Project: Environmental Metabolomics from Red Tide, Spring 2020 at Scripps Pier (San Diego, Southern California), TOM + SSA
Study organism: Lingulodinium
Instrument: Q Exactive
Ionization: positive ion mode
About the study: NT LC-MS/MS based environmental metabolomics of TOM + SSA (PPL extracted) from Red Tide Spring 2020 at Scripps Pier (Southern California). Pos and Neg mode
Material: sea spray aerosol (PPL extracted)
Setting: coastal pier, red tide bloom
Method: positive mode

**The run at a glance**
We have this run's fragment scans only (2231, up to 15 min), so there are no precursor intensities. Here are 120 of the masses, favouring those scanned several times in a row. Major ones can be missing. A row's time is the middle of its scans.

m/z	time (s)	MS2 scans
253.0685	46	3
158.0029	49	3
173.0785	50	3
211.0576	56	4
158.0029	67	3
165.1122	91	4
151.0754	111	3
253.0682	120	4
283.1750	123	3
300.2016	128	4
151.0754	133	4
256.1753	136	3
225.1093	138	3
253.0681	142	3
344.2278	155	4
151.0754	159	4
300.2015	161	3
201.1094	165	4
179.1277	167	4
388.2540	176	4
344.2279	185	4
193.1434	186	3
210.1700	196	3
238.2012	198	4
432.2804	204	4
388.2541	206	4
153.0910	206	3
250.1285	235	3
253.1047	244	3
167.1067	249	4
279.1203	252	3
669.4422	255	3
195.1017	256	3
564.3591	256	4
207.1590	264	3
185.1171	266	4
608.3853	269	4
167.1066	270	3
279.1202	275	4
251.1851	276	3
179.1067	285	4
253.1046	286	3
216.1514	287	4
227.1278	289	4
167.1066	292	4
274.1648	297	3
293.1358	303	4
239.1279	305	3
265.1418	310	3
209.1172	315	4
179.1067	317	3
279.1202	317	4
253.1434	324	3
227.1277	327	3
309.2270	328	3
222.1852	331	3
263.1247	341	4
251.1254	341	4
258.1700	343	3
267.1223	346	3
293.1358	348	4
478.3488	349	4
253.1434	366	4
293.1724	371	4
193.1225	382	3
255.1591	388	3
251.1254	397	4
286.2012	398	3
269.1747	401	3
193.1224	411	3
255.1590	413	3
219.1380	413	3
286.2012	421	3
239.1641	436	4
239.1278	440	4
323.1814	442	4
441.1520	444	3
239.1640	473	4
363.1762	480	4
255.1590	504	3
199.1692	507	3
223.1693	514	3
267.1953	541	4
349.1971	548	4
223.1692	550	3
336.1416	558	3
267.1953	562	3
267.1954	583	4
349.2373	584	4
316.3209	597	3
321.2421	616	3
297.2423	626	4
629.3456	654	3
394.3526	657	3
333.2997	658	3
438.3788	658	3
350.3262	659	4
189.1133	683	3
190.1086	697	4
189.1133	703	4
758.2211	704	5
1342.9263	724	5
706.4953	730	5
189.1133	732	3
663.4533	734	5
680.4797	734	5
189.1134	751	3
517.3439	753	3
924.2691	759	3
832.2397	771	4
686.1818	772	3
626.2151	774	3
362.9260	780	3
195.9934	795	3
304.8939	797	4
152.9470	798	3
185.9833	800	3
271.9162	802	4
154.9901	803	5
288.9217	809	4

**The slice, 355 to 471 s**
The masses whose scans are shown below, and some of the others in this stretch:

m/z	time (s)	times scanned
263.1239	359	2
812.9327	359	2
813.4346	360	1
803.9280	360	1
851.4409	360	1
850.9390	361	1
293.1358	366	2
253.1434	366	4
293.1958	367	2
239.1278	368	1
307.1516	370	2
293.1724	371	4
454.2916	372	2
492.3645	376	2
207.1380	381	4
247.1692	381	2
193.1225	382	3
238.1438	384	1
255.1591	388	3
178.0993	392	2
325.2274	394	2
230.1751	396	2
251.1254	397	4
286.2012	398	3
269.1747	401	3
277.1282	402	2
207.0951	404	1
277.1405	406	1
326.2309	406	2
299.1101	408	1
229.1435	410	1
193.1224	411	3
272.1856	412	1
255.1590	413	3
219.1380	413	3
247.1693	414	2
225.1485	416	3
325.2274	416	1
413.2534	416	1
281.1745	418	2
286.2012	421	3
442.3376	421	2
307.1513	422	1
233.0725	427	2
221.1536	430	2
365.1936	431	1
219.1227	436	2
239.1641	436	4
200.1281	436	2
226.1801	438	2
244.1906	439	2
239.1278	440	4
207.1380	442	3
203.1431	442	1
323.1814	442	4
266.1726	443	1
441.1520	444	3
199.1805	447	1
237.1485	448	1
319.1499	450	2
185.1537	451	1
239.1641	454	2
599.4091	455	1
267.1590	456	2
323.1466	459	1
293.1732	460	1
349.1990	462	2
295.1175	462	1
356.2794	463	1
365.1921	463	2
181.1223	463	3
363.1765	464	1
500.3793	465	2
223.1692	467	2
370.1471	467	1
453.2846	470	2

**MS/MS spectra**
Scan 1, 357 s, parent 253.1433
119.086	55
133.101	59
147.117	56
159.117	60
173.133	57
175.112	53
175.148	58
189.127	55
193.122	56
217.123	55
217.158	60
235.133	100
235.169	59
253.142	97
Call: Mass differences fit H2O to 235.133, 2 H2O to 217.123, C2H4O2 to 193.122, CH2O2 + H2O to 189.127. Small ions: 173.133 C13H17+, 159.117 C12H15+, 147.117 C11H15+, 119.086 C9H11+.

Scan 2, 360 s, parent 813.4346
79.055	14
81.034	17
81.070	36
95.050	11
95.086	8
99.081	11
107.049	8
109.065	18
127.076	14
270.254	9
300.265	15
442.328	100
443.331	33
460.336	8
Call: Ion formula probably C36H61N8O13+. The call may need more than this one scan. (p = 0.66).
Assigned peaks: 79.055 C6H7+ | 81.034 C5H5O+ | 81.070 C6H9+ | 95.050 C6H7O+ | 95.086 C7H11+ | 99.081 C6H11O+ | 107.049 C7H7O+ | 109.065 C7H9O+ | 127.076 C7H11O2+ | 270.254 C15H32N3O+ | 300.265 C16H34N3O2+ | 442.328 C23H44N3O5+

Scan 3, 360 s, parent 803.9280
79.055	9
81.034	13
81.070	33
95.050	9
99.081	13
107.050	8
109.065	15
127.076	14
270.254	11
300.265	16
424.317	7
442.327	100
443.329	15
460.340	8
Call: Small ions: 127.076 C7H11O2+, 109.065 C7H9O+, 99.081 C6H11O+, 81.070 C6H9+, 81.034 C5H5O+.

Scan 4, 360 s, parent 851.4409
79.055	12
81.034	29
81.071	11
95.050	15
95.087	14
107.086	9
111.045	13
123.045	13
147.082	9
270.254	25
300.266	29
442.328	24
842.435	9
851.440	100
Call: Small ions: 123.045 C7H7O2+, 95.050 C6H7O+, 81.034 C5H5O+.

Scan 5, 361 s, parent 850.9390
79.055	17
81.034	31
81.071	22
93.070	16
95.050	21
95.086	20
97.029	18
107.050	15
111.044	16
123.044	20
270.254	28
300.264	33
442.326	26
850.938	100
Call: Small ions: 123.044 C7H7O2+, 111.044 C6H7O2+, 107.050 C7H7O+, 97.029 C5H5O2+, 95.086 C7H11+, 95.050 C6H7O+, 93.070 C7H9+, 79.055 C6H7+.

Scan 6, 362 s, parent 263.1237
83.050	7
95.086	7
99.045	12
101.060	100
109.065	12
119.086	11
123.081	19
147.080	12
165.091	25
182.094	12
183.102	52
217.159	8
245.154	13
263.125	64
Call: Ion formula probably C10H19N2O6+. The call may need more than this one scan. (p = 0.81).
Assigned peaks: 83.050 C5H7O+ | 95.086 C7H11+ | 99.045 C5H7O2+ | 101.060 C5H9O2+ | 109.065 C7H9O+ | 119.086 C9H11+ | 263.125 C10H19N2O6+ precursor

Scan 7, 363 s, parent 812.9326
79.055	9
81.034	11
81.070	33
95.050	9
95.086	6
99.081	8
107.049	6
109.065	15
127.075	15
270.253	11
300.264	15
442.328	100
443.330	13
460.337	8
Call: Small ions: 127.075 C7H11O2+, 109.065 C7H9O+, 107.049 C7H7O+, 99.081 C6H11O+, 95.086 C7H11+, 95.050 C6H7O+, 81.070 C6H9+, 81.034 C5H5O+, 79.055 C6H7+.

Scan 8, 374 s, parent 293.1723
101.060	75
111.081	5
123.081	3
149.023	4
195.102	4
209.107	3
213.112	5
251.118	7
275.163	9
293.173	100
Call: C15H26NaO4+; most likely C15H26O4 as [M+Na]+. No structure assigned. (p = 0.85).
Assigned peaks: 101.060 C5H9O2+ | 111.081 C7H11O+ | 195.102 C11H15O3+ | 213.112 C11H17O4+ | 275.163 C15H24NaO3+ | 293.173 C15H26NaO4+ precursor

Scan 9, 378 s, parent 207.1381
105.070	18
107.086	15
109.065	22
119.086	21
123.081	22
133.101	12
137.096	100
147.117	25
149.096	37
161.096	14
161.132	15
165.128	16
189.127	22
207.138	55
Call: Ion formula C13H19O2+; adduct and structure open. (p = 0.99).
Assigned peaks: 105.070 C8H9+ | 107.086 C8H11+ | 109.065 C7H9O+ | 119.086 C9H11+ | 137.096 C9H13O+ | 147.117 C11H15+ | 149.096 C10H13O+ | 161.096 C11H13O+ | 161.132 C12H17+ | 165.128 C11H17O+ | 189.127 C13H17O+ | 207.138 C13H19O2+ precursor

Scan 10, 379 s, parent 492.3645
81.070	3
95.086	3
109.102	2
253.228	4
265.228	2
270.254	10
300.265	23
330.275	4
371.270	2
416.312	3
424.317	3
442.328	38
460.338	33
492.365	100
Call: Small ions: 109.102 C8H13+, 95.086 C7H11+, 81.070 C6H9+.

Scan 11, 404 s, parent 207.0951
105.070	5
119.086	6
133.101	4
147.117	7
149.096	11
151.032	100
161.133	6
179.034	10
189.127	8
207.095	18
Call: C11H15N2S+; most likely C11H14N2S as [M+H]+. No structure assigned. (p = 0.88).
Assigned peaks: 105.070 C8H9+ | 119.086 C9H11+ | 147.117 C11H15+ | 151.032 C7H7N2S+ | 207.095 C11H15N2S+ precursor

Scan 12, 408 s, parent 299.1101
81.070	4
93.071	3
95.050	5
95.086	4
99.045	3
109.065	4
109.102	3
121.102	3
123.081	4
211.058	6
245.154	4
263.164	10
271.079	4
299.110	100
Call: Ion formula probably C12H20NaO7+. (p = 0.87).
Assigned peaks: 81.070 C6H9+ | 93.071 C7H9+ | 95.050 C6H7O+ | 95.086 C7H11+ | 99.045 C5H7O2+ | 109.065 C7H9O+ | 109.102 C8H13+ | 211.058 C8H12NaO5+ | 271.079 C10H16NaO7+ | 299.110 C12H20NaO7+ precursor

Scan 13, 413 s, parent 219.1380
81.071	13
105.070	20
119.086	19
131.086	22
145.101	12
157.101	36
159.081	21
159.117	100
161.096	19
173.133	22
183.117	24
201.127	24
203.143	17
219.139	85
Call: Ion formula C14H19O2+; adduct and structure open. Possibly formed in the source. (p = 1.00).
Assigned peaks: 81.071 C6H9+ | 105.070 C8H9+ | 119.086 C9H11+ | 131.086 C10H11+ | 145.101 C11H13+ | 157.101 C12H13+ | 159.081 C11H11O+ | 159.117 C12H15+ | 161.096 C11H13O+ | 173.133 C13H17+ | 183.117 C14H15+ | 201.127 C14H17O+ | 219.139 C14H19O2+ precursor

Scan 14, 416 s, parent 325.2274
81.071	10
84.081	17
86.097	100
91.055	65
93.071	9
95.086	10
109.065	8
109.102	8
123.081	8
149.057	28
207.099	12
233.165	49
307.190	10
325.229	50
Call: [M]+ of C21H29N2O, probably Denatonium, CC[N+](CC)(CC(=O)Nc1c(C)cccc1C)Cc1ccccc1. (p = 0.79).
Assigned peaks: 81.071 C6H9+ | 84.081 C5H10N+ | 86.097 C5H12N+ | 91.055 C7H7+ benzyl/tropylium | 93.071 C7H9+ (*Cc1ccccc1) | 95.086 C7H11+ | 109.065 C7H9O+ | 109.102 C8H13+ | 233.165 C14H21N2O+ | 325.229 C21H29N2O+ precursor
Candidates for C21H29N2O [M]+, with the chance of each: Denatonium, CC[N+](CC)(CC(=O)Nc1c(C)cccc1C)Cc1ccccc1, p=0.79 | not listed, p=0.21

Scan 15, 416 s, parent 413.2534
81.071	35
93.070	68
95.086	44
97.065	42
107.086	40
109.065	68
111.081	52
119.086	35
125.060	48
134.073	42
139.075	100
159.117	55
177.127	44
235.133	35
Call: C22H37O7+; most likely C22H36O7 as [M+H]+. No structure assigned. (p = 0.71).
Assigned peaks: 81.071 C6H9+ | 93.070 C7H9+ | 95.086 C7H11+ | 97.065 C6H9O+ | 107.086 C8H11+ | 109.065 C7H9O+ | 111.081 C7H11O+ | 119.086 C9H11+ | 125.060 C7H9O2+ | 134.073 C9H10O+• | 139.075 C8H11O2+ | 159.117 C12H15+ | 177.127 C12H17O+ | 235.133 C14H19O3+

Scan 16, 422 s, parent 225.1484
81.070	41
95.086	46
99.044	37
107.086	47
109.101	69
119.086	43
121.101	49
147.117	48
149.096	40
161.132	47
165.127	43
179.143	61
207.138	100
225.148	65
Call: C13H21O3+; most likely C13H20O3 as [M+H]+. No structure assigned. (p = 0.86).
Assigned peaks: 81.070 C6H9+ | 95.086 C7H11+ | 99.044 C5H7O2+ | 107.086 C8H11+ | 109.101 C8H13+ | 119.086 C9H11+ | 147.117 C11H15+ | 149.096 C10H13O+ | 161.132 C12H17+ | 165.127 C11H17O+ | 179.143 C12H19O+ | 207.138 C13H19O2+ | 225.148 C13H21O3+ precursor

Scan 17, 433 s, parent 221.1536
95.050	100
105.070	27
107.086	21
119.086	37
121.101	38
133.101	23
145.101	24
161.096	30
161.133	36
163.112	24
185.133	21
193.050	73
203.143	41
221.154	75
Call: Ion formula C14H21O2+; adduct and structure open. (p = 1.00).
Assigned peaks: 95.050 C6H7O+ | 105.070 C8H9+ | 107.086 C8H11+ | 119.086 C9H11+ | 145.101 C11H13+ | 161.096 C11H13O+ | 161.133 C12H17+ | 163.112 C11H15O+ | 185.133 C14H17+ | 203.143 C14H19O+ | 221.154 C14H21O2+ precursor

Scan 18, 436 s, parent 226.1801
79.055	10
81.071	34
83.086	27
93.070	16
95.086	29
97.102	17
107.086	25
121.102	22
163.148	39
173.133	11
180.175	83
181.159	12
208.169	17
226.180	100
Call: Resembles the [M+H-H2O]+ spectrum of Brassylic acid (O=C(O)CCCCCCCCCCCC(=O)O, m/z 227.1642); the precursor differs by +HN -O. That gives C13H24NO2+. The scaffold is a hypothesis.
Assigned peaks: 79.055 C6H7+ | 81.071 C6H9+ | 83.086 C6H11+ | 93.070 C7H9+ | 95.086 C7H11+ | 97.102 C7H13+ | 107.086 C8H11+ | 163.148 C12H19+ | 173.133 C13H17+ | 180.175 C12H22N+ | 181.159 C12H21O+ | 208.169 C13H22NO+ | 226.180 C13H24NO2+ precursor

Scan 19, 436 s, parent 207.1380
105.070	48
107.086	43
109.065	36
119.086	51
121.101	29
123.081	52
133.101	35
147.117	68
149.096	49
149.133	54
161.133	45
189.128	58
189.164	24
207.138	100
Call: Ion formula C13H19O2+; adduct and structure open. (p = 1.00).
Assigned peaks: 105.070 C8H9+ | 107.086 C8H11+ | 109.065 C7H9O+ | 119.086 C9H11+ | 147.117 C11H15+ | 149.096 C10H13O+ | 149.133 C11H17+ | 161.133 C12H17+ | 189.128 C13H17O+ | 207.138 C13H19O2+ precursor

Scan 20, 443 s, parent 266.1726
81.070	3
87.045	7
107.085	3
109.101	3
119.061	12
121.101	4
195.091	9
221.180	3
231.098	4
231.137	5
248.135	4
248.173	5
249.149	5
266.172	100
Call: Ion formula C13H25NNaO3+; adduct and structure open. Another ion of the same compound would help confirm this. (p = 0.98).
Assigned peaks: 81.070 C6H9+ | 87.045 C4H7O2+ | 107.085 C8H11+ | 109.101 C8H13+ | 266.172 C13H25NNaO3+ precursor

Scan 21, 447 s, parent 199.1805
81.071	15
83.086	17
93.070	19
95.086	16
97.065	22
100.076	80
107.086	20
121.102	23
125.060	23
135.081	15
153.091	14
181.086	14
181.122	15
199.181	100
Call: C11H23N2O+; most likely C11H22N2O as [M+H]+. No structure assigned. (p = 0.89).
Assigned peaks: 81.071 C6H9+ | 83.086 C6H11+ | 93.070 C7H9+ | 95.086 C7H11+ | 97.065 C6H9O+ | 100.076 C5H10NO+ | 107.086 C8H11+ | 199.181 C11H23N2O+ precursor

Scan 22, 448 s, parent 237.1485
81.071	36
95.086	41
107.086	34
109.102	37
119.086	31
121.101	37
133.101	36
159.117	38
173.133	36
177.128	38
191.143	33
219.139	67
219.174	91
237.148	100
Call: C14H21O3+; most likely C14H20O3 as [M+H]+. No structure assigned. (p = 0.72).
Assigned peaks: 81.071 C6H9+ | 95.086 C7H11+ | 107.086 C8H11+ | 109.102 C8H13+ | 119.086 C9H11+ | 159.117 C12H15+ | 173.133 C13H17+ | 177.128 C12H17O+ | 191.143 C13H19O+ | 219.139 C14H19O2+ | 237.148 C14H21O3+ precursor

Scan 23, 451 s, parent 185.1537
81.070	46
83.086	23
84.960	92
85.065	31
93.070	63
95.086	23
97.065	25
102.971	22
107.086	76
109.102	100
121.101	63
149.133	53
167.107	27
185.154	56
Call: C11H21O2+; most likely C11H20O2 as [M+H]+. No structure assigned. (p = 0.88).
Assigned peaks: 81.070 C6H9+ | 83.086 C6H11+ | 85.065 C5H9O+ | 93.070 C7H9+ | 95.086 C7H11+ | 97.065 C6H9O+ | 107.086 C8H11+ | 109.102 C8H13+ | 149.133 C11H17+ | 185.154 C11H21O2+ precursor

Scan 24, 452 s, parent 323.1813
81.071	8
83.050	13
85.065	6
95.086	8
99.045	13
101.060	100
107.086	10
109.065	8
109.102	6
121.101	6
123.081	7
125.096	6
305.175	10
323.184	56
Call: Small ions: 125.096 C8H13O+, 109.102 C8H13+, 109.065 C7H9O+, 107.086 C8H11+, 101.060 C5H9O2+, 99.045 C5H7O2+, 95.086 C7H11+, 85.065 C5H9O+, 83.050 C5H7O+, 81.071 C6H9+.

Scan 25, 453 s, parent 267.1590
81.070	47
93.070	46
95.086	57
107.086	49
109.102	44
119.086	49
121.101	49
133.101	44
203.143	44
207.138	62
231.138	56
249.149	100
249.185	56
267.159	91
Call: Ion formula C15H23O4+; adduct and structure open. (p = 1.00).
Assigned peaks: 81.070 C6H9+ | 93.070 C7H9+ | 95.086 C7H11+ | 107.086 C8H11+ | 109.102 C8H13+ | 119.086 C9H11+ | 203.143 C14H19O+ | 207.138 C13H19O2+ | 231.138 C15H19O2+ | 249.149 C15H21O3+ | 267.159 C15H23O4+ precursor

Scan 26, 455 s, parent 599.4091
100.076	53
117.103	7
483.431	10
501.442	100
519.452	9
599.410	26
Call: C32H59N2O6S+; most likely C32H58N2O6S as [M+H]+. No structure assigned. (p = 0.82). Class: Steroids and steroid derivatives.
Assigned peaks: 100.076 C5H10NO+ | 117.103 C5H13N2O+ | 501.442 C32H57N2O2+ | 519.452 C32H59N2O3+ | 599.410 C32H59N2O6S+ precursor
Candidates for C32H58N2O6S [M+H]+, with the chance of each: CC(=O)NCCCNC1CCC2(C)C(C1)CC(O)C1C2CCC2(C)C(C(C)CCC(OS(=O)(=O)O)C(C)C)CCC12 (in silico), p=0.14 | not listed, p=0.86

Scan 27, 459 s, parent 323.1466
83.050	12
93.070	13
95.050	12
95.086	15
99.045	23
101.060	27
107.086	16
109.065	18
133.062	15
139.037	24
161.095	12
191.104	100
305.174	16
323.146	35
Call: C15H24NaO6+; most likely C15H24O6 as [M+Na]+. No structure assigned. (p = 0.80).
Assigned peaks: 83.050 C5H7O+ | 93.070 C7H9+ | 95.050 C6H7O+ | 95.086 C7H11+ | 99.045 C5H7O2+ | 101.060 C5H9O2+ | 107.086 C8H11+ | 109.065 C7H9O+ | 133.062 C7H10NaO+ | 139.037 C5H8NaO3+ | 161.095 C9H14NaO+ | 191.104 C10H16NaO2+ | 323.146 C15H24NaO6+ precursor

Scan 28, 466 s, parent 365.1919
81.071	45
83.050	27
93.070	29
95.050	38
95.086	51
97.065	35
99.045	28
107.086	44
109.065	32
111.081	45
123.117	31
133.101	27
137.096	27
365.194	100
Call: Small ions: 137.096 C9H13O+, 123.117 C9H15+, 111.081 C7H11O+, 109.065 C7H9O+, 107.086 C8H11+, 99.045 C5H7O2+, 97.065 C6H9O+, 95.086 C7H11+, 95.050 C6H7O+, 93.070 C7H9+, 83.050 C5H7O+, 81.071 C6H9+. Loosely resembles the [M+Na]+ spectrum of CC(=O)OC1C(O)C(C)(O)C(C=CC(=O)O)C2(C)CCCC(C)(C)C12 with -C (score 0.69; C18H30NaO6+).

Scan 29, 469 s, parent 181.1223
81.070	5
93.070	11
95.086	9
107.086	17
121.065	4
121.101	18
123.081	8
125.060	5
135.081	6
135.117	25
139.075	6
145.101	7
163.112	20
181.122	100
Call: [M+H]+ of C11H16O2. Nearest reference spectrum Dihydroactinidiolide, CC1(C)CCCC2(C)OC(=O)C=C12; the fit is partial, so an isomer is as likely. Class: Benzofurans.
Assigned peaks: 81.070 C6H9+ | 93.070 C7H9+ | 95.086 C7H11+ | 107.086 C8H11+ | 121.065 C8H9O+ | 125.060 C7H9O2+ | 135.117 C10H15+ | 139.075 C8H11O2+ | 145.101 C11H13+ | 163.112 C11H15O+ | 181.122 C11H17O2+ precursor

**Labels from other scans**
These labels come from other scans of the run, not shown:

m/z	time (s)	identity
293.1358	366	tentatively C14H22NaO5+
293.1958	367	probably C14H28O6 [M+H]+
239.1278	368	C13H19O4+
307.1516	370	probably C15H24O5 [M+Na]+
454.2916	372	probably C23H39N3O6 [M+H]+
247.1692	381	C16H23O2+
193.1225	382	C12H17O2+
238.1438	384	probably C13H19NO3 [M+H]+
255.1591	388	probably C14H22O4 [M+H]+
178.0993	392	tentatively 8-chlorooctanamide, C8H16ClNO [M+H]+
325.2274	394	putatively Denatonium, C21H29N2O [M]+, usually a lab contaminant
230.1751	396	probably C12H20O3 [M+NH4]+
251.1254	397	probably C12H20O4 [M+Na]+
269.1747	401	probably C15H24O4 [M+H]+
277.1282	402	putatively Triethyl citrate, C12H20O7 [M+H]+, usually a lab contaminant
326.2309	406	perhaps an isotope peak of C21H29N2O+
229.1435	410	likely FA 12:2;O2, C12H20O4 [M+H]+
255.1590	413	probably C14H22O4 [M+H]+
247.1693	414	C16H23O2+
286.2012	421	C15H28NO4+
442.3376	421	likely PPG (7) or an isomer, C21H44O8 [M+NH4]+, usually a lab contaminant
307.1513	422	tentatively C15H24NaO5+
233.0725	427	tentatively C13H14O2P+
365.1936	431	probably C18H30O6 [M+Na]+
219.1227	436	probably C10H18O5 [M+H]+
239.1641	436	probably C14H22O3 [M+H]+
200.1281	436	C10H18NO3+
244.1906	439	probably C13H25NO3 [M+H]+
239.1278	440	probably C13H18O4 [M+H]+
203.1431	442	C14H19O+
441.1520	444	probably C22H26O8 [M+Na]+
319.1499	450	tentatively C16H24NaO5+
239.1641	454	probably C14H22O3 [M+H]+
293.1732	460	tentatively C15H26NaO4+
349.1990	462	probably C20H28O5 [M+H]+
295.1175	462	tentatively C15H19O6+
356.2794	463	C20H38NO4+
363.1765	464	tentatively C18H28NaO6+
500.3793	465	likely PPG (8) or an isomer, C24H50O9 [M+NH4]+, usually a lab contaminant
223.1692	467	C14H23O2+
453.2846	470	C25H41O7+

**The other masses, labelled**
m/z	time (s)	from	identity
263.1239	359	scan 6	tentatively C10H19N2O6+
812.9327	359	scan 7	unlabelled
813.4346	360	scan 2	tentatively C36H61N8O13+
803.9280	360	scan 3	unlabelled
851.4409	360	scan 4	unlabelled
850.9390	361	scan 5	unlabelled
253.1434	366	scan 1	unlabelled
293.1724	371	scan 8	probably C15H26O4 [M+Na]+
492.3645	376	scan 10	unlabelled
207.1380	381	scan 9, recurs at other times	C13H19O2+ (perhaps background, or a peak's tail)
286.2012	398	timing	probably [M+NH4]+ of the molecule that gives 269.1747 (C15H24O4)
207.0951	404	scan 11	probably C11H14N2S [M+H]+
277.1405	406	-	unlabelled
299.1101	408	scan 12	tentatively C12H20NaO7+
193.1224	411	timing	probably [M+H-2H2O]+ of the molecule that gives 229.1435 (likely FA 12:2;O2)
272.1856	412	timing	probably [M+NH4]+ of the molecule that gives 255.1590 (C14H22O4)
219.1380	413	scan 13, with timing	probably [M+H-2H2O]+ of the molecule that gives 255.1590 (C14H22O4)
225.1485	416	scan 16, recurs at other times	probably C13H20O3 [M+H]+ (perhaps background, or a peak's tail)
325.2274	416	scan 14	likely Denatonium, C21H29N2O [M]+, usually a lab contaminant
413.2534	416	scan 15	probably C22H36O7 [M+H]+
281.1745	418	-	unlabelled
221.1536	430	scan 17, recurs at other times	C14H21O2+ (perhaps background, or a peak's tail)
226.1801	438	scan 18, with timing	probably [M+H-H2O]+ of the molecule that gives 244.1906 (C13H25NO3)
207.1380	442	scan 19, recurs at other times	C13H19O2+ (perhaps background, or a peak's tail)
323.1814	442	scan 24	unlabelled
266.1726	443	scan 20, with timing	probably [M+Na]+ of the molecule that gives 244.1906 (C13H25NO3)
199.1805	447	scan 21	probably C11H22N2O [M+H]+
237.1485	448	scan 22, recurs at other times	probably C14H20O3 [M+H]+ (perhaps background, or a peak's tail)
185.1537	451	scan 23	probably C11H20O2 [M+H]+
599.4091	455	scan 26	probably C32H58N2O6S [M+H]+
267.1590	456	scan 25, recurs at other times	C15H23O4+ (perhaps background, or a peak's tail)
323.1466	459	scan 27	probably C15H24O6 [M+Na]+
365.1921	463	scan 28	unlabelled
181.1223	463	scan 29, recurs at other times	tentatively Dihydroactinidiolide or an isomer, C11H16O2 [M+H]+ (perhaps background, or a peak's tail)
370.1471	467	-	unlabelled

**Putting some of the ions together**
- At 401 s, 2 masses probably come from one molecule, C15H24O4: 269.1747 [M+H]+ and 286.2012 [M+NH4]+.
- At 410 s, 2 masses probably come from one molecule, likely FA 12:2;O2 (C12H20O4): 229.1435 [M+H]+ and 193.1224 [M+H-2H2O]+.
- At 413 s, 3 masses probably come from one molecule, C14H22O4: 255.1590 [M+H]+, 272.1856 [M+NH4]+ and 219.1380 [M+H-2H2O]+.
- At 439 s, 3 masses probably come from one molecule, C13H25NO3: 244.1906 [M+H]+, 266.1726 [M+Na]+ and 226.1801 [M+H-H2O]+.